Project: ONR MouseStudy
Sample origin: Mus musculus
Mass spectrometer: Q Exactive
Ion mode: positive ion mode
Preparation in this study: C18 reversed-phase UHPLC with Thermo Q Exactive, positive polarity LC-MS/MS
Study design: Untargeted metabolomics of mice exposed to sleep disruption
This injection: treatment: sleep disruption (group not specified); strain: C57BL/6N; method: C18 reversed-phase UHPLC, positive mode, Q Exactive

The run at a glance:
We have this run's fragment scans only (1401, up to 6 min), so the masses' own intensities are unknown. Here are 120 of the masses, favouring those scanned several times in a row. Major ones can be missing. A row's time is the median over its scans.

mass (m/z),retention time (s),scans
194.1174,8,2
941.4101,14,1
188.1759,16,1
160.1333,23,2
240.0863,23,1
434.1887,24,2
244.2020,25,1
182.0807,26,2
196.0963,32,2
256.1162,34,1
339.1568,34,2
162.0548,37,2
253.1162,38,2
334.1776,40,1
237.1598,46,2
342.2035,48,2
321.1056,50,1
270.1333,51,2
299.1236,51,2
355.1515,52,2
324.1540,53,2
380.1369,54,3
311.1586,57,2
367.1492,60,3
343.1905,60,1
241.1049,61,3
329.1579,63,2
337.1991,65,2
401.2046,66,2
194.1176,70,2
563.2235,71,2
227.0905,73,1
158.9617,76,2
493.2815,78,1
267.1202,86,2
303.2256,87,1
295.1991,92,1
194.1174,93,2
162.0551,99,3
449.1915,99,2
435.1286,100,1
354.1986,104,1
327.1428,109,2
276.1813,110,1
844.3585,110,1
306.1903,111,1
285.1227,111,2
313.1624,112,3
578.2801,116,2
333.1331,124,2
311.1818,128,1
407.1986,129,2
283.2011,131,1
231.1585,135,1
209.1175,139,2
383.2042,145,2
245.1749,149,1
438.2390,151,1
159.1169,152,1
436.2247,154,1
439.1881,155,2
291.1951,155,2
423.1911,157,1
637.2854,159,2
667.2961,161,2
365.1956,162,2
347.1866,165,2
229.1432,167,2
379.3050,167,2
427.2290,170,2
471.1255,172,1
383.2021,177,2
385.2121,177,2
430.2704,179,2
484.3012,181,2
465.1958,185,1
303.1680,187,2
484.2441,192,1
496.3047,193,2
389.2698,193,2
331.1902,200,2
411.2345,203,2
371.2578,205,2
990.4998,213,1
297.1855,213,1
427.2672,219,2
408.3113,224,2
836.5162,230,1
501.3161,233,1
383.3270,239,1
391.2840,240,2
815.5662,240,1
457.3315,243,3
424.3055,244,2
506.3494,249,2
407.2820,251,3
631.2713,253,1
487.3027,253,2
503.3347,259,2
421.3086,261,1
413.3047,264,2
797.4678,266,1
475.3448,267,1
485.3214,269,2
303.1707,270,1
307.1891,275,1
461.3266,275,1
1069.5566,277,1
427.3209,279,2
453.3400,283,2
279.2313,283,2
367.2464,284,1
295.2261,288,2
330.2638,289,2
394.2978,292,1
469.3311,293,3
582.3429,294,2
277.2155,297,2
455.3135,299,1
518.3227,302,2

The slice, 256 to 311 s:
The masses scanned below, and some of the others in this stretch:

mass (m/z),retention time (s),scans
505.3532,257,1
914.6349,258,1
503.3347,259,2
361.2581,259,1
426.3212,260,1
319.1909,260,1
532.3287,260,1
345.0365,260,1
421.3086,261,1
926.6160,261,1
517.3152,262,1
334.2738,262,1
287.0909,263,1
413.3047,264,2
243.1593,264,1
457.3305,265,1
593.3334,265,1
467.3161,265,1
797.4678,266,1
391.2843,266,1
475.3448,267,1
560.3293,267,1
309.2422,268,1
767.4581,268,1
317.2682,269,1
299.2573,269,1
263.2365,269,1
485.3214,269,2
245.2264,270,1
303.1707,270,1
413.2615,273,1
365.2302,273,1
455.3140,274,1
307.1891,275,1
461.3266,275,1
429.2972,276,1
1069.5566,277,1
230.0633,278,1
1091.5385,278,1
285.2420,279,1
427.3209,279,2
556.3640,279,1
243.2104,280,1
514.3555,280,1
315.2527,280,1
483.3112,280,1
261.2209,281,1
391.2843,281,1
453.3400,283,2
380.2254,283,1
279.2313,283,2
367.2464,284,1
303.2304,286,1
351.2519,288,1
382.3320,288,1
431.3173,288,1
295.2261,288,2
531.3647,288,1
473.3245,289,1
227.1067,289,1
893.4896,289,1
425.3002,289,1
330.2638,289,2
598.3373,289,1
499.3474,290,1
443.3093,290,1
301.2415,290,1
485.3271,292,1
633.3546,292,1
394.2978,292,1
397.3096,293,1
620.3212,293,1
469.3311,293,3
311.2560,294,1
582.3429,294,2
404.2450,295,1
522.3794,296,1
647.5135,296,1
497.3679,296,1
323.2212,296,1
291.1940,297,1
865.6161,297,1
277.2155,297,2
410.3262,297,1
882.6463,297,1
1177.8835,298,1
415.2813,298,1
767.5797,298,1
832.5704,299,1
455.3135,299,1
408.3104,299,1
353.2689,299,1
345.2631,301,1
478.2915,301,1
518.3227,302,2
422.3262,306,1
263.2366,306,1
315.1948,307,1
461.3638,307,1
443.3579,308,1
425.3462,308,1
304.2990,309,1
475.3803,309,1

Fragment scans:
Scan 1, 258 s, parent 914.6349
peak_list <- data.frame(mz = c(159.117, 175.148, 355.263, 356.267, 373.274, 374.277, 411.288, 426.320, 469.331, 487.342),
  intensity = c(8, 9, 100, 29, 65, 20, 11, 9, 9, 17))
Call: Low-mass fragments fit 159.117 C12H15+. No formula scored well. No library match.

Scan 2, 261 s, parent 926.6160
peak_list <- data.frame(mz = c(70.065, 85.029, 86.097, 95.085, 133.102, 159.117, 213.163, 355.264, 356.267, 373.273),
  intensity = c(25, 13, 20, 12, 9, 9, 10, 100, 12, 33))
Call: Low-mass fragments fit 159.117 C12H15+, 95.085 C7H11+, 86.097 C5H12N+, 85.029 C4H5O2+, 70.065 C4H8N+. Possible markers: 86.097 (leucine or isoleucine immonium), 70.065 (proline immonium). No formula scored well. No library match.

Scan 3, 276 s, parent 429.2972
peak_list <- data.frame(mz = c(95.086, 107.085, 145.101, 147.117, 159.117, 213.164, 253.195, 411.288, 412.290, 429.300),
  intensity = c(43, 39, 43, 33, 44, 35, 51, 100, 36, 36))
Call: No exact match. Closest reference: a known compound, CC(C=CC(=O)O)C1CCC2C3C(O)CC4CC(O)CCC4(C)C3CCC12C ([M+H-H2O]+ 373.2737), shifted by +56.0262 (+C3H4O). That gives C27H41O4+. The link is tentative.
Peaks:
  429.300 C27H41O4+ precursor
  411.288 C27H39O3+ (loss of H2O)
  213.164 C16H21+
  159.117 C12H15+
  147.117 C11H15+
  145.101 C11H13+
  107.085 C8H11+
  95.086 C7H11+

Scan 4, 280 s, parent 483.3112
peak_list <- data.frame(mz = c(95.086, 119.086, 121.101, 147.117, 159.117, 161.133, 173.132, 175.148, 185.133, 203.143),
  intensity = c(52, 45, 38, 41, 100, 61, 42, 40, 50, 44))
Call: Level 3: related to the [M+H-H2O]+ ion of Arjungenin, CC1(C)CCC2(C(=O)O)CCC3(C)C(=CCC4C5(C)CC(O)C(O)C(C)(CO)C5CCC43C)C2C1O, with -H4 (-4.0313 Da). Ion formula C30H43O5+. The formula is firmer than the structure.
Peaks:
  185.133 C14H17+
  175.148 C13H19+
  173.132 C13H17+
  161.133 C12H17+
  159.117 C12H15+
  147.117 C11H15+
  119.086 C9H11+
  95.086 C7H11+

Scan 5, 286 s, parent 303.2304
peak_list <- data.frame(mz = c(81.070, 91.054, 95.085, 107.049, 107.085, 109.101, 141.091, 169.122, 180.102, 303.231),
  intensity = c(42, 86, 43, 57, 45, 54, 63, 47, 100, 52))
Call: Best ion formula, uncertain: C20H31O2+.
Peaks:
  303.231 C20H31O2+ precursor
  169.122 C10H17O2+
  141.091 C8H13O2+
  109.101 C8H13+
  107.085 C8H11+
  107.049 C7H7O+
  95.085 C7H11+
  91.054 C7H7+
  81.070 C6H9+

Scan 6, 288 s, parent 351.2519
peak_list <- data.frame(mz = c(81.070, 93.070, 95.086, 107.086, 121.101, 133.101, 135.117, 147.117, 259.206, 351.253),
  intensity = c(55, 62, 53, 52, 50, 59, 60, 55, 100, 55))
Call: Likely formula C21H34O4 ([M+H]+, ion C21H35O4+).
Peaks:
  351.253 C21H35O4+ precursor
  259.206 C18H27O+ (loss of C3H8O3)
  147.117 C11H15+
  135.117 C10H15+
  107.086 C8H11+
  95.086 C7H11+
  93.070 C7H9+
  81.070 C6H9+

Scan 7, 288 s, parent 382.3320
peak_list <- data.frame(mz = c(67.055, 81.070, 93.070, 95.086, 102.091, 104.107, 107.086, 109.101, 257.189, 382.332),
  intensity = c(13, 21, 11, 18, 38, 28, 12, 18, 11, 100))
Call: Candidate ion formulas, none certain: C23H44NO3+ 0.89. Top candidate: [M+H]+ of C23H43NO3. If C23H44NO3+: assigned ions: 109.101 C8H13+, 107.086 C8H11+, 104.107 C5H14NO+, 102.091 C5H12NO+, 95.086 C7H11+, 93.070 C7H9+, 81.070 C6H9+, 67.055 C5H7+. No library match.

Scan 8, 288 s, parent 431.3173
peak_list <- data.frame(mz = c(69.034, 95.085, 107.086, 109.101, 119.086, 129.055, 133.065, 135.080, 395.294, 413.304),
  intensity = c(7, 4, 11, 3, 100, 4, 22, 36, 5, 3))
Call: Likely formula C27H42O4 ([M+H]+, ion C27H43O4+).
Peaks:
  395.294 C27H39O2+ (loss of 2 H2O)
  135.080 C9H11O+
  133.065 C9H9O+
  129.055 C6H9O3+
  119.086 C9H11+
  107.086 C8H11+
  69.034 C4H5O+

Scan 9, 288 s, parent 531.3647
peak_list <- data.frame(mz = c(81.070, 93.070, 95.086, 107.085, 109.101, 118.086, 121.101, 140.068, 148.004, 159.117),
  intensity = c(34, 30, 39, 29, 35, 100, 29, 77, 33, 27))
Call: Low-mass fragments fit 159.117 C12H15+, 118.086 C5H12NO2+, 109.101 C8H13+, 107.085 C8H11+, 95.086 C7H11+, 93.070 C7H9+, 81.070 C6H9+. No formula scored well. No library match.

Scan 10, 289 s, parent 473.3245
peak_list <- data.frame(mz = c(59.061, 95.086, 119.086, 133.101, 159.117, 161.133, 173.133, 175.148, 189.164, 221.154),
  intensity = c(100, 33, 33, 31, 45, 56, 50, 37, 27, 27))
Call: Likely formula C29H44O5 ([M+H]+, ion C29H45O5+).
Peaks:
  221.154 C14H21O2+
  189.164 C14H21+
  175.148 C13H19+
  173.133 C13H17+
  161.133 C12H17+
  159.117 C12H15+
  119.086 C9H11+
  95.086 C7H11+

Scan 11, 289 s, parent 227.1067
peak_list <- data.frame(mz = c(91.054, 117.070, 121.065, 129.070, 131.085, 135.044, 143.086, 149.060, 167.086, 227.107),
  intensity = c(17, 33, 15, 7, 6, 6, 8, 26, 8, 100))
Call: [M+H]+ of C15H14O2; best candidate, uncertain: Pinosylvin methyl ether, COc1cc(O)cc(C=Cc2ccccc2)c1.
Structure candidates for C15H14O2 [M+H]+, most likely first:
  Pinosylvin methyl ether, COc1cc(O)cc(C=Cc2ccccc2)c1 0.65
  C=C1C(OC)=CC(=O)C1C=Cc1ccccc1 0.04
  5-methoxy-2-[(E)-2-phenylethenyl]phenol, COc1ccc(C=Cc2ccccc2)c(O)c1 0.03
  not listed 0.28
Peaks:
  227.107 C15H15O2+ precursor
  167.086 C13H11+ (loss of C2H4O2)
  149.060 C9H9O2+ (loss of C6H6)
  143.086 C11H11+ (loss of C4H4O2)
  135.044 C8H7O2+ (loss of C7H8)
  131.085 C10H11+ (loss of C5H4O2)
  129.070 C10H9+ (loss of C5H6O2)
  121.065 C8H9O+
  117.070 C9H9+
  91.054 C7H7+

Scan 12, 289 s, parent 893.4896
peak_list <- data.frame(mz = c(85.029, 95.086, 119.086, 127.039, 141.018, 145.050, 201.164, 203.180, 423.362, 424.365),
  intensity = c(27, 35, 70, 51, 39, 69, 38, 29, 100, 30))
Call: Best ion formula, uncertain: C47H73O16+.
Peaks:
  423.362 C30H47O+
  203.180 C15H23+
  201.164 C15H21+
  145.050 C6H9O4+
  141.018 C6H5O4+
  127.039 C6H7O3+
  119.086 C9H11+
  95.086 C7H11+
  85.029 C4H5O2+

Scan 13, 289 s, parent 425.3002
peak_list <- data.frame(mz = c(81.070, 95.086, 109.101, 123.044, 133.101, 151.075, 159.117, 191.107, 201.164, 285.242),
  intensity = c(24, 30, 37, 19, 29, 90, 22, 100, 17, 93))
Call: Level 4: C23H40N2O5 | [M+H]+.
Peaks:
  285.242 C17H33O3+
  201.164 C15H21+
  191.107 C12H15O2+
  159.117 C12H15+
  151.075 C9H11O2+
  123.044 C7H7O2+
  109.101 C8H13+
  95.086 C7H11+
  81.070 C6H9+

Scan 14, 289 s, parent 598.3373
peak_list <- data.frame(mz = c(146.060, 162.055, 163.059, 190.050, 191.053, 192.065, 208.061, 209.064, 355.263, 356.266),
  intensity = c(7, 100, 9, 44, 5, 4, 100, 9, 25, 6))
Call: No formula scored well. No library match. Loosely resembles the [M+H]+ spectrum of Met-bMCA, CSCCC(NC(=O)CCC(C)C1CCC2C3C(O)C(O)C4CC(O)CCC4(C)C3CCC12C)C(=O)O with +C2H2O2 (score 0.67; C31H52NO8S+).

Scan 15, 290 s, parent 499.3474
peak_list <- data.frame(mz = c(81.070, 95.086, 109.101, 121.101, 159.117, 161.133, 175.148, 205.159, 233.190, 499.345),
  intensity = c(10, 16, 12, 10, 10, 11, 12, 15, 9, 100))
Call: Low-mass fragments fit 161.133 C12H17+, 159.117 C12H15+, 109.101 C8H13+, 95.086 C7H11+, 81.070 C6H9+. No formula scored well. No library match.

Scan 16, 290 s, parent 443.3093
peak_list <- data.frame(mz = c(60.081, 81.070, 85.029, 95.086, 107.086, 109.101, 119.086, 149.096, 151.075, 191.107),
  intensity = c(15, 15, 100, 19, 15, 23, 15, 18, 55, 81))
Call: Low-mass fragments fit 149.096 C10H13O+, 119.086 C9H11+, 109.101 C8H13+, 107.086 C8H11+, 95.086 C7H11+, 85.029 C4H5O2+, 81.070 C6H9+, 60.081 C3H10N+. Possible markers: 85.029 (the acylcarnitine marker). No formula scored well. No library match.

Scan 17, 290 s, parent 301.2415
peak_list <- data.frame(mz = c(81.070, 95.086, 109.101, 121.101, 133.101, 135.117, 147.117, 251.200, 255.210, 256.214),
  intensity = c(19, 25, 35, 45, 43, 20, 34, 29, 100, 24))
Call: Low-mass fragments fit 109.101 C8H13+, 95.086 C7H11+, 81.070 C6H9+. No formula scored well. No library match.

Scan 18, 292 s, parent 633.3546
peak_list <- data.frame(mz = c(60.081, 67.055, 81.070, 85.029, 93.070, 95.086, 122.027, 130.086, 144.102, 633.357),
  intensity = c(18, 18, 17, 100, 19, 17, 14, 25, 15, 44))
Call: Low-mass fragments fit 130.086 C6H12NO2+, 95.086 C7H11+, 93.070 C7H9+, 85.029 C4H5O2+, 81.070 C6H9+, 67.055 C5H7+, 60.081 C3H10N+. Possible markers: 85.029 (the acylcarnitine marker). No formula scored well. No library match.

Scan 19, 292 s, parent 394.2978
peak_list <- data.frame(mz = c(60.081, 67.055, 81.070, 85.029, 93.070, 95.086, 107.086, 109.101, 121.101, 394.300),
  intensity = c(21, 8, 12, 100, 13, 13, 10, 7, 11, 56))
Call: Low-mass fragments fit 109.101 C8H13+, 107.086 C8H11+, 95.086 C7H11+, 93.070 C7H9+, 85.029 C4H5O2+, 81.070 C6H9+, 67.055 C5H7+, 60.081 C3H10N+. Possible markers: 85.029 (the acylcarnitine marker). Candidate ion formulas, none certain: C20H44NO4S+ 0.21. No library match.

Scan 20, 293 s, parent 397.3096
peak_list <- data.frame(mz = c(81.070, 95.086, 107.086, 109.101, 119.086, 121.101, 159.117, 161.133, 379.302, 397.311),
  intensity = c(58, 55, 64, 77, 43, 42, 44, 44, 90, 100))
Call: Low-mass fragments fit 161.133 C12H17+, 159.117 C12H15+, 119.086 C9H11+, 109.101 C8H13+, 107.086 C8H11+, 95.086 C7H11+, 81.070 C6H9+. No formula scored well. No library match.

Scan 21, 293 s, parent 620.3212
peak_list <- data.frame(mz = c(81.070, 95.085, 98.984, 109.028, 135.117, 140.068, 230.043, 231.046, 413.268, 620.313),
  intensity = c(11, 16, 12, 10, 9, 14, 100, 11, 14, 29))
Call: Low-mass fragments fit 135.117 C10H15+, 109.028 C6H5O2+, 95.085 C7H11+, 81.070 C6H9+. No formula scored well. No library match.

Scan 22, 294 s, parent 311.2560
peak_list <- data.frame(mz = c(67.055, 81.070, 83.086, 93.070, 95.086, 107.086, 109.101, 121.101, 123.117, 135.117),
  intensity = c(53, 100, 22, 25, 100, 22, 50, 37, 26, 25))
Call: Best ion formula, uncertain: C19H35O3+. A better scan would help confirm this.
Peaks:
  135.117 C10H15+
  123.117 C9H15+
  109.101 C8H13+
  107.086 C8H11+
  95.086 C7H11+
  93.070 C7H9+
  83.086 C6H11+
  81.070 C6H9+
  67.055 C5H7+

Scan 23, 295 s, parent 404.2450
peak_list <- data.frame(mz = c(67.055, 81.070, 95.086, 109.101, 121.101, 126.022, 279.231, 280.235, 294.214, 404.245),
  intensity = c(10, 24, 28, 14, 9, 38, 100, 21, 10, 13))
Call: Tentatively the lipid FA 18:2;O amide of taurine (C20H37NO5S, [M+H]+).
Peaks:
  404.245 C20H38NO5S+ precursor
  279.231 C18H31O2+
  126.022 C2H8NO3S+
  109.101 C8H13+
  95.086 C7H11+
  81.070 C6H9+
  67.055 C5H7+

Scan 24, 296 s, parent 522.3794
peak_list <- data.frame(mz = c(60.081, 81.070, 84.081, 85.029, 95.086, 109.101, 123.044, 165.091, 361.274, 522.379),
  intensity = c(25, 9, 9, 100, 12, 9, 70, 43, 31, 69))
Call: Likely formula C30H51NO6 ([M+H]+, ion C30H52NO6+).
Structure candidates for C30H51NO6 [M+H]+, most likely first:
  C[N+](C)(C)CC(CC(=O)[O-])OC(=O)CCCCCCCCCCCCCCCCc1cc(O)cc(O)c1 (in silico) 0.13
  CC(CCCCCCCCCCCCCCc1cc(O)cc(O)c1)C(=O)OC(CC(=O)[O-])C[N+](C)(C)C (in silico) 0.04
  not listed 0.83
Peaks:
  522.379 C30H52NO6+ precursor
  361.274 C23H37O3+
  165.091 C10H13O2+
  123.044 C7H7O2+
  109.101 C8H13+
  95.086 C7H11+
  85.029 C4H5O2+
  84.081 C5H10N+
  81.070 C6H9+
  60.081 C3H10N+

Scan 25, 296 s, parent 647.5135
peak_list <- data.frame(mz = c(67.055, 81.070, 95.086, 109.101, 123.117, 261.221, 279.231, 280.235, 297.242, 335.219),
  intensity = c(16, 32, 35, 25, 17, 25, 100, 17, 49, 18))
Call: Low-mass fragments fit 123.117 C9H15+, 109.101 C8H13+, 95.086 C7H11+, 81.070 C6H9+, 67.055 C5H7+. Candidate ion formulas, none certain: C35H72N2O6P+ 0.18. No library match.

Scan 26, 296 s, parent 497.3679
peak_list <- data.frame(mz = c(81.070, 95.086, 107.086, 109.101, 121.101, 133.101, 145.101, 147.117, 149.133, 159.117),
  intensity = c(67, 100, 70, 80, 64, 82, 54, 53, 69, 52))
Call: Low-mass fragments fit 159.117 C12H15+, 149.133 C11H17+, 147.117 C11H15+, 145.101 C11H13+, 109.101 C8H13+, 107.086 C8H11+, 95.086 C7H11+, 81.070 C6H9+. No formula scored well. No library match.

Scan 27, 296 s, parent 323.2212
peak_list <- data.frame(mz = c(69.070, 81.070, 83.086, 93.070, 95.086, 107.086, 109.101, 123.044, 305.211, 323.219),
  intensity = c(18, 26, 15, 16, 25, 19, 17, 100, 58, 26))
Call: Likely formula C19H30O4 ([M+H]+, ion C19H31O4+).
Peaks:
  323.219 C19H31O4+ precursor
  305.211 C19H29O3+ (loss of H2O)
  123.044 C7H7O2+
  109.101 C8H13+
  107.086 C8H11+
  95.086 C7H11+
  93.070 C7H9+
  83.086 C6H11+
  81.070 C6H9+
  69.070 C5H9+

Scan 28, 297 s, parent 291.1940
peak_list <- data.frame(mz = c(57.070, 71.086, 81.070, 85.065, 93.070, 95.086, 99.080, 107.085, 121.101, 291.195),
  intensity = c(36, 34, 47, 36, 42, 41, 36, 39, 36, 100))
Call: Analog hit: FA 18:4 | [M+H]+ | delta +13.9793 | +O -H2. So [M+H]+ of C18H26O3. Likely change: CH2 oxidized to a carbonyl. The formula is firmer than the structure.
Peaks:
  291.195 C18H27O3+ precursor
  107.085 C8H11+
  99.080 C6H11O+
  95.086 C7H11+
  93.070 C7H9+
  85.065 C5H9O+
  81.070 C6H9+
  71.086 C5H11+
  57.070 C4H9+

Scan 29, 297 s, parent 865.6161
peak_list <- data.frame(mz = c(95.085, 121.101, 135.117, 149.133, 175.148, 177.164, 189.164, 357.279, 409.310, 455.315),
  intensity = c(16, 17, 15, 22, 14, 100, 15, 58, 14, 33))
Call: Low-mass fragments fit 149.133 C11H17+, 135.117 C10H15+, 95.085 C7H11+. No formula scored well. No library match.

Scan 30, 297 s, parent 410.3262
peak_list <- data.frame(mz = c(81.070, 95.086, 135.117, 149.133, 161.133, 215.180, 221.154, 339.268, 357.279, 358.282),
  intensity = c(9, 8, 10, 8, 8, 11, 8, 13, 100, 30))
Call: Level 2: Deoxycholic acid | C24H40O4 | [M+NH4]+ | CC(CCC(=O)O)C1CCC2C3CCC4CC(O)CCC4(C)C3CC(O)C12C Ambiguous: ChenoDeoxyCholic acid (CC(CCC(=O)O)C1CCC2C3C(O)CC4CC(O)CCC4(C)C3CCC12C) fits too.
Peaks:
  357.279 C24H37O2+ (loss of 2 H2O + NH3)
  339.268 C24H35O+
  221.154 C14H21O2+
  215.180 C16H23+
  161.133 C12H17+
  149.133 C11H17+
  135.117 C10H15+
  95.086 C7H11+
  81.070 C6H9+

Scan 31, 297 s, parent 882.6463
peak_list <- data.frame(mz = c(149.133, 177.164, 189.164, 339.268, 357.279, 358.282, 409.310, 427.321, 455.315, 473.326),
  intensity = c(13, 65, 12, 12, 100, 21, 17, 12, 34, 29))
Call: Best ion formula, uncertain: C53H88NO9+.
Peaks:
  473.326 C29H45O5+
  455.315 C29H43O4+
  427.321 C28H43O3+
  409.310 C28H41O2+
  357.279 C24H37O2+
  339.268 C24H35O+
  189.164 C14H21+
  177.164 C13H21+
  149.133 C11H17+

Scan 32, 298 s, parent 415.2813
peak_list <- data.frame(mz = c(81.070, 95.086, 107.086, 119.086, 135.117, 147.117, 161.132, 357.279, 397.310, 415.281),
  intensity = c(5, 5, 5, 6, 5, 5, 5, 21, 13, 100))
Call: Comes out with scan 30, and the two masses fit one molecule, C24H40O4, as [M+NH4]+ there and [M+Na]+ here. Likely Deoxycholic acid, CC(CCC(=O)O)C1CCC2C3CCC4CC(O)CCC4(C)C3CC(O)C12C or a close isomer (C24H40O4, [M+Na]+).
Structure candidates for C24H40O4 [M+Na]+, most likely first:
  Deoxycholic acid, CC(CCC(=O)O)C1CCC2C3CCC4CC(O)CCC4(C)C3CC(O)C12C 0.11
  1beta,3alpha-Dihydroxy-5beta-cholan-24-oic Acid, CC(CCC(=O)O)C1CCC2C3CCC4CC(O)CC(O)C4(C)C3CCC12C 0.10
  CC(CCC(=O)O)C1CCC2C3CCC4CC(O)CCC4(C)C3C(O)CC12C 0.09
  COC(=O)CC(C)C1CCC2C3C(O)CC4CC(O)CCC4(C)C3CCC12C 0.06
  CC(CCC(=O)O)C1CCC2C3C(CCC12C)C1(C)CCCCC1CC3(O)O 0.06
  not listed 0.58
Peaks:
  415.281 C24H40NaO4+ precursor
  357.279 C24H37O2+
  161.132 C12H17+
  147.117 C11H15+
  135.117 C10H15+
  119.086 C9H11+
  107.086 C8H11+
  95.086 C7H11+
  81.070 C6H9+

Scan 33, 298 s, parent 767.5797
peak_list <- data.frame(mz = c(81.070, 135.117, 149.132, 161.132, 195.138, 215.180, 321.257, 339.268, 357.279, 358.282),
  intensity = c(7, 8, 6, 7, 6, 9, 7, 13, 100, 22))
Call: Tentatively CC(CCC(=O)OC1CCC2(C)C(CCC3C2CC(O)C2(C)C(C(C)CCC(=O)O)CCC32)C1)C1CCC2C3CCC4CC(O)CCC4(C)C3CC(O)C12C or a related isomer (C48H78O7, [M+H]+).
Peaks:
  357.279 C24H37O2+
  339.268 C24H35O+
  321.257 C24H33+
  215.180 C16H23+
  195.138 C12H19O2+
  161.132 C12H17+
  149.132 C11H17+
  135.117 C10H15+
  81.070 C6H9+

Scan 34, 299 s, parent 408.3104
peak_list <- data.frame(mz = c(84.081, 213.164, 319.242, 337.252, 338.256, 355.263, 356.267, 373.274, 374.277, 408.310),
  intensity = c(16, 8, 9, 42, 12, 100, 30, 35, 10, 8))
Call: Tentatively 7alpha-hydroxy-3-oxo-5beta-cholan-24-oate, CC(CCC(=O)O)C1CCC2C3C(O)CC4CC(=O)CCC4(C)C3CCC12C or a related isomer (C24H38O4, [M+NH4]+).
Structure candidates for C24H38O4 [M+NH4]+, most likely first:
  7alpha-hydroxy-3-oxo-5beta-cholan-24-oate, CC(CCC(=O)O)C1CCC2C3C(O)CC4CC(=O)CCC4(C)C3CCC12C 0.41
  12alpha-hydroxy-3-oxo-5beta-cholan-24-oate, CC(CCC(=O)O)C1CCC2C3CCC4CC(=O)CCC4(C)C3CC(O)C12C 0.24
  3beta-Hydroxy-11-oxo-5beta-cholan-24-oic Acid, CC(CCC(=O)O)C1CCC2C3CCC4CC(O)CCC4(C)C3C(=O)CC12C 0.06
  CC(CCC(=O)O)C1CCC2C3CC(=O)C4CC(O)CCC4(C)C3CCC12C 0.05
  not listed 0.24
Peaks:
  408.310 C24H42NO4+ precursor
  373.274 C24H37O3+ (loss of H2O + NH3)
  355.263 C24H35O2+ (loss of 2 H2O + NH3)
  337.252 C24H33O+
  319.242 C24H31+
  213.164 C16H21+

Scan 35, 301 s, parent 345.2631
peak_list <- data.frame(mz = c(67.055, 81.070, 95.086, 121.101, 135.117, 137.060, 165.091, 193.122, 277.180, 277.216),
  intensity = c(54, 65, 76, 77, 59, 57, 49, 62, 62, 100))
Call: Likely formula C19H36O5 ([M+H]+, ion C19H37O5+). Class: Fatty Acyls.
Peaks:
  277.216 C18H29O2+
  165.091 C10H13O2+
  137.060 C8H9O2+
  135.117 C10H15+
  95.086 C7H11+
  81.070 C6H9+
  67.055 C5H7+

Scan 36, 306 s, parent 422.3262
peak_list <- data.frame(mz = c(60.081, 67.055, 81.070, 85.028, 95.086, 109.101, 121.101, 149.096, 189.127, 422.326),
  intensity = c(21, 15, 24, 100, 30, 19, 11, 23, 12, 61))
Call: Composition C25H44NO4+; not identified further.
Peaks:
  422.326 C25H44NO4+ precursor
  189.127 C13H17O+
  149.096 C10H13O+
  109.101 C8H13+
  95.086 C7H11+
  85.028 C4H5O2+
  81.070 C6H9+
  67.055 C5H7+
  60.081 C3H10N+

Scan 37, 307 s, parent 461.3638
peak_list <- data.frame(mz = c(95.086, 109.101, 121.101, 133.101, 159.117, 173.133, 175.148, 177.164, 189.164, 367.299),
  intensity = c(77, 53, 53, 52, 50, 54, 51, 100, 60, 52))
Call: Likely formula C29H48O4 ([M+H]+, ion C29H49O4+).
Peaks:
  367.299 C26H39O+
  189.164 C14H21+
  177.164 C13H21+
  175.148 C13H19+
  173.133 C13H17+
  159.117 C12H15+
  109.101 C8H13+
  95.086 C7H11+

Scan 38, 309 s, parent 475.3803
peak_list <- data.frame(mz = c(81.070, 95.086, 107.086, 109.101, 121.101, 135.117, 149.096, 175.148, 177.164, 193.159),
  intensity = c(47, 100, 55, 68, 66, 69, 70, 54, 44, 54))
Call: Composition C30H51O4+; not identified further. Class: Prenol lipids.
Peaks:
  193.159 C13H21O+
  177.164 C13H21+
  175.148 C13H19+
  149.096 C10H13O+
  135.117 C10H15+
  109.101 C8H13+
  107.086 C8H11+
  95.086 C7H11+
  81.070 C6H9+

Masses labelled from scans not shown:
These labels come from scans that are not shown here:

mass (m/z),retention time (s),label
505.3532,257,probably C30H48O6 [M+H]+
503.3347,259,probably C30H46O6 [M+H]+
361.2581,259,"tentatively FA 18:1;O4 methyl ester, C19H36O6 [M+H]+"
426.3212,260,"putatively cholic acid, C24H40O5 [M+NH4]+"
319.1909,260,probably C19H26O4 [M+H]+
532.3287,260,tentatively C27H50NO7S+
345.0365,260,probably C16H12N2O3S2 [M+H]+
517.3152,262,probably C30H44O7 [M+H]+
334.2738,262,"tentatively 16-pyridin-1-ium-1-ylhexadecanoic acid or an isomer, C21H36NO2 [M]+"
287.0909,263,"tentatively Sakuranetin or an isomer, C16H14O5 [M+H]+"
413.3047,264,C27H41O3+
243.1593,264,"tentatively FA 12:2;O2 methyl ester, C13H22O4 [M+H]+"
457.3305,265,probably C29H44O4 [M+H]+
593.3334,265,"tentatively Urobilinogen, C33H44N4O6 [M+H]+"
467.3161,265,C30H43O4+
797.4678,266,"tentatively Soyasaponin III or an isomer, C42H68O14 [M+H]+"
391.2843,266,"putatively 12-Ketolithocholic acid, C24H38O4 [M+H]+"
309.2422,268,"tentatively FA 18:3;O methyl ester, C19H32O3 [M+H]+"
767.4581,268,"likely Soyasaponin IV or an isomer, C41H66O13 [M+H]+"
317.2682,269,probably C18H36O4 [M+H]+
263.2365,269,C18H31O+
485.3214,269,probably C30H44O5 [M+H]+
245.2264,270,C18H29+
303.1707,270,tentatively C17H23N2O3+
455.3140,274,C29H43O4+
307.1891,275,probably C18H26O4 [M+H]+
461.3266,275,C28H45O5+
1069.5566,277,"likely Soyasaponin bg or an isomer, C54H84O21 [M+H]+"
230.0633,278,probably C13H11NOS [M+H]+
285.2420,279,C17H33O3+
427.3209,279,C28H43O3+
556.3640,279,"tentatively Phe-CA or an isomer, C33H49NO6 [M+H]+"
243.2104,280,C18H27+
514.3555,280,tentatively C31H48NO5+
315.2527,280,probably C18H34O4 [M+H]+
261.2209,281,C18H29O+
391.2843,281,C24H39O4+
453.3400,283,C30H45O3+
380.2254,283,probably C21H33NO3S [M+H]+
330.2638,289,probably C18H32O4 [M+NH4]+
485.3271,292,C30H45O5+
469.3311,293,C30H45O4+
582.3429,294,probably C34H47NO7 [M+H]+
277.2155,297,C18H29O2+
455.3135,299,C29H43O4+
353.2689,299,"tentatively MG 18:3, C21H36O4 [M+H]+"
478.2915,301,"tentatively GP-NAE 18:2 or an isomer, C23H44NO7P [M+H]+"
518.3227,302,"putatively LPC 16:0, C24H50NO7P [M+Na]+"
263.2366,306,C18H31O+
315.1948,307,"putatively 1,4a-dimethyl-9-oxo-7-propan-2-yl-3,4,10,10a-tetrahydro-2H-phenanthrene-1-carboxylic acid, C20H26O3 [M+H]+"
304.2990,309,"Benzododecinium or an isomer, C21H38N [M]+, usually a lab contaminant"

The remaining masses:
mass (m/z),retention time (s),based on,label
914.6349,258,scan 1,not assigned
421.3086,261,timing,probably [M+H-2H2O]+ of the molecule that gives 457.3305 (C29H44O4)
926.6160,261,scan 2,not assigned
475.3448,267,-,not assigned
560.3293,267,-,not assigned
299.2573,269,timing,probably [M+H-H2O]+ of the molecule that gives 317.2682 (C18H36O4)
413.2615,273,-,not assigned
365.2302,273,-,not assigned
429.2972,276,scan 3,C27H41O4+
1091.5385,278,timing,probably [M+Na]+ of the molecule that gives 1069.5566 (likely Soyasaponin bg or an isomer)
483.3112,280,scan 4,C30H43O5+
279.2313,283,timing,probably [M+H-2H2O]+ of the molecule that gives 315.2527 (C18H34O4)
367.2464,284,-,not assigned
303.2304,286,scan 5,tentatively C20H31O2+
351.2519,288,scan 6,probably C21H34O4 [M+H]+
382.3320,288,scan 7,not assigned
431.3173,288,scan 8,probably C27H42O4 [M+H]+
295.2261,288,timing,probably [M+H-H2O]+ of the molecule that gives 330.2638 (C18H32O4)
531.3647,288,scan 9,not assigned
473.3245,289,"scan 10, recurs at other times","probably C29H44O5 [M+H]+ (perhaps background, or a peak's tail)"
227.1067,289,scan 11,"tentatively Pinosylvin methyl ether, C15H14O2 [M+H]+"
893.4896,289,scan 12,tentatively C47H73O16+
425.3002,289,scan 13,probably C23H40N2O5 [M+H]+
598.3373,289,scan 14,not assigned
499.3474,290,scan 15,not assigned
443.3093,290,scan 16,not assigned
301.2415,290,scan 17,not assigned
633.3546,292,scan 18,not assigned
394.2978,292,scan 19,not assigned
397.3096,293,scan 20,not assigned
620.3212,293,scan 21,not assigned
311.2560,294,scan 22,tentatively C19H35O3+
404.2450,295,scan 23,"tentatively FA 18:2;O amide of taurine, C20H37NO5S [M+H]+"
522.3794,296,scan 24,probably C30H51NO6 [M+H]+
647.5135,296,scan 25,not assigned
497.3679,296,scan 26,not assigned
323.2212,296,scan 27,probably C19H30O4 [M+H]+
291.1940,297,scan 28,probably C18H26O3 [M+H]+
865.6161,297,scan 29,not assigned
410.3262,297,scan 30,"putatively Deoxycholic acid or an isomer, C24H40O4 [M+NH4]+"
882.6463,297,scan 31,tentatively C53H88NO9+
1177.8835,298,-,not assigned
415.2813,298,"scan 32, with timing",probably [M+Na]+ of the molecule that gives 410.3262 (putatively Deoxycholic acid or an isomer)
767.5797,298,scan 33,"tentatively CC(CCC(=O)OC1CCC2(C)C(CCC3C2CC(O)C2(C)C(C(C)CCC(=O)O)CCC32)C1)C1CCC2C3CCC4CC(O)CCC4(C)C3CC(O)C12C or an isomer, C48H78O7 [M+H]+"
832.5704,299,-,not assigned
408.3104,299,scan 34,"tentatively 7alpha-hydroxy-3-oxo-5beta-cholan-24-oate or an isomer, C24H38O4 [M+NH4]+"
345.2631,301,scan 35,probably C19H36O5 [M+H]+
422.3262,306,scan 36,C25H44NO4+
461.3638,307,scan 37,probably C29H48O4 [M+H]+
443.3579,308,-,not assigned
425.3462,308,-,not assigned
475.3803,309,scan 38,C30H51O4+

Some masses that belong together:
- At 265 s, 2 masses probably come from one molecule, C29H44O4: 457.3305 [M+H]+ and 421.3086 [M+H-2H2O]+.
- At 269 s, 2 masses probably come from one molecule, C18H36O4: 317.2682 [M+H]+ and 299.2573 [M+H-H2O]+.
- At 277 s, 2 masses probably come from one molecule, likely Soyasaponin bg or an isomer (C54H84O21): 1069.5566 [M+H]+ and 1091.5385 [M+Na]+.
- At 280 s, 2 masses probably come from one molecule, C18H34O4: 315.2527 [M+H]+ and 279.2313 [M+H-2H2O]+.
- At 289 s, 2 masses probably come from one molecule, C18H32O4: 330.2638 [M+NH4]+ and 295.2261 [M+H-H2O]+.
- At 297 s, 2 masses probably come from one molecule, putatively Deoxycholic acid or an isomer (C24H40O4): 410.3262 [M+NH4]+ and 415.2813 [M+Na]+.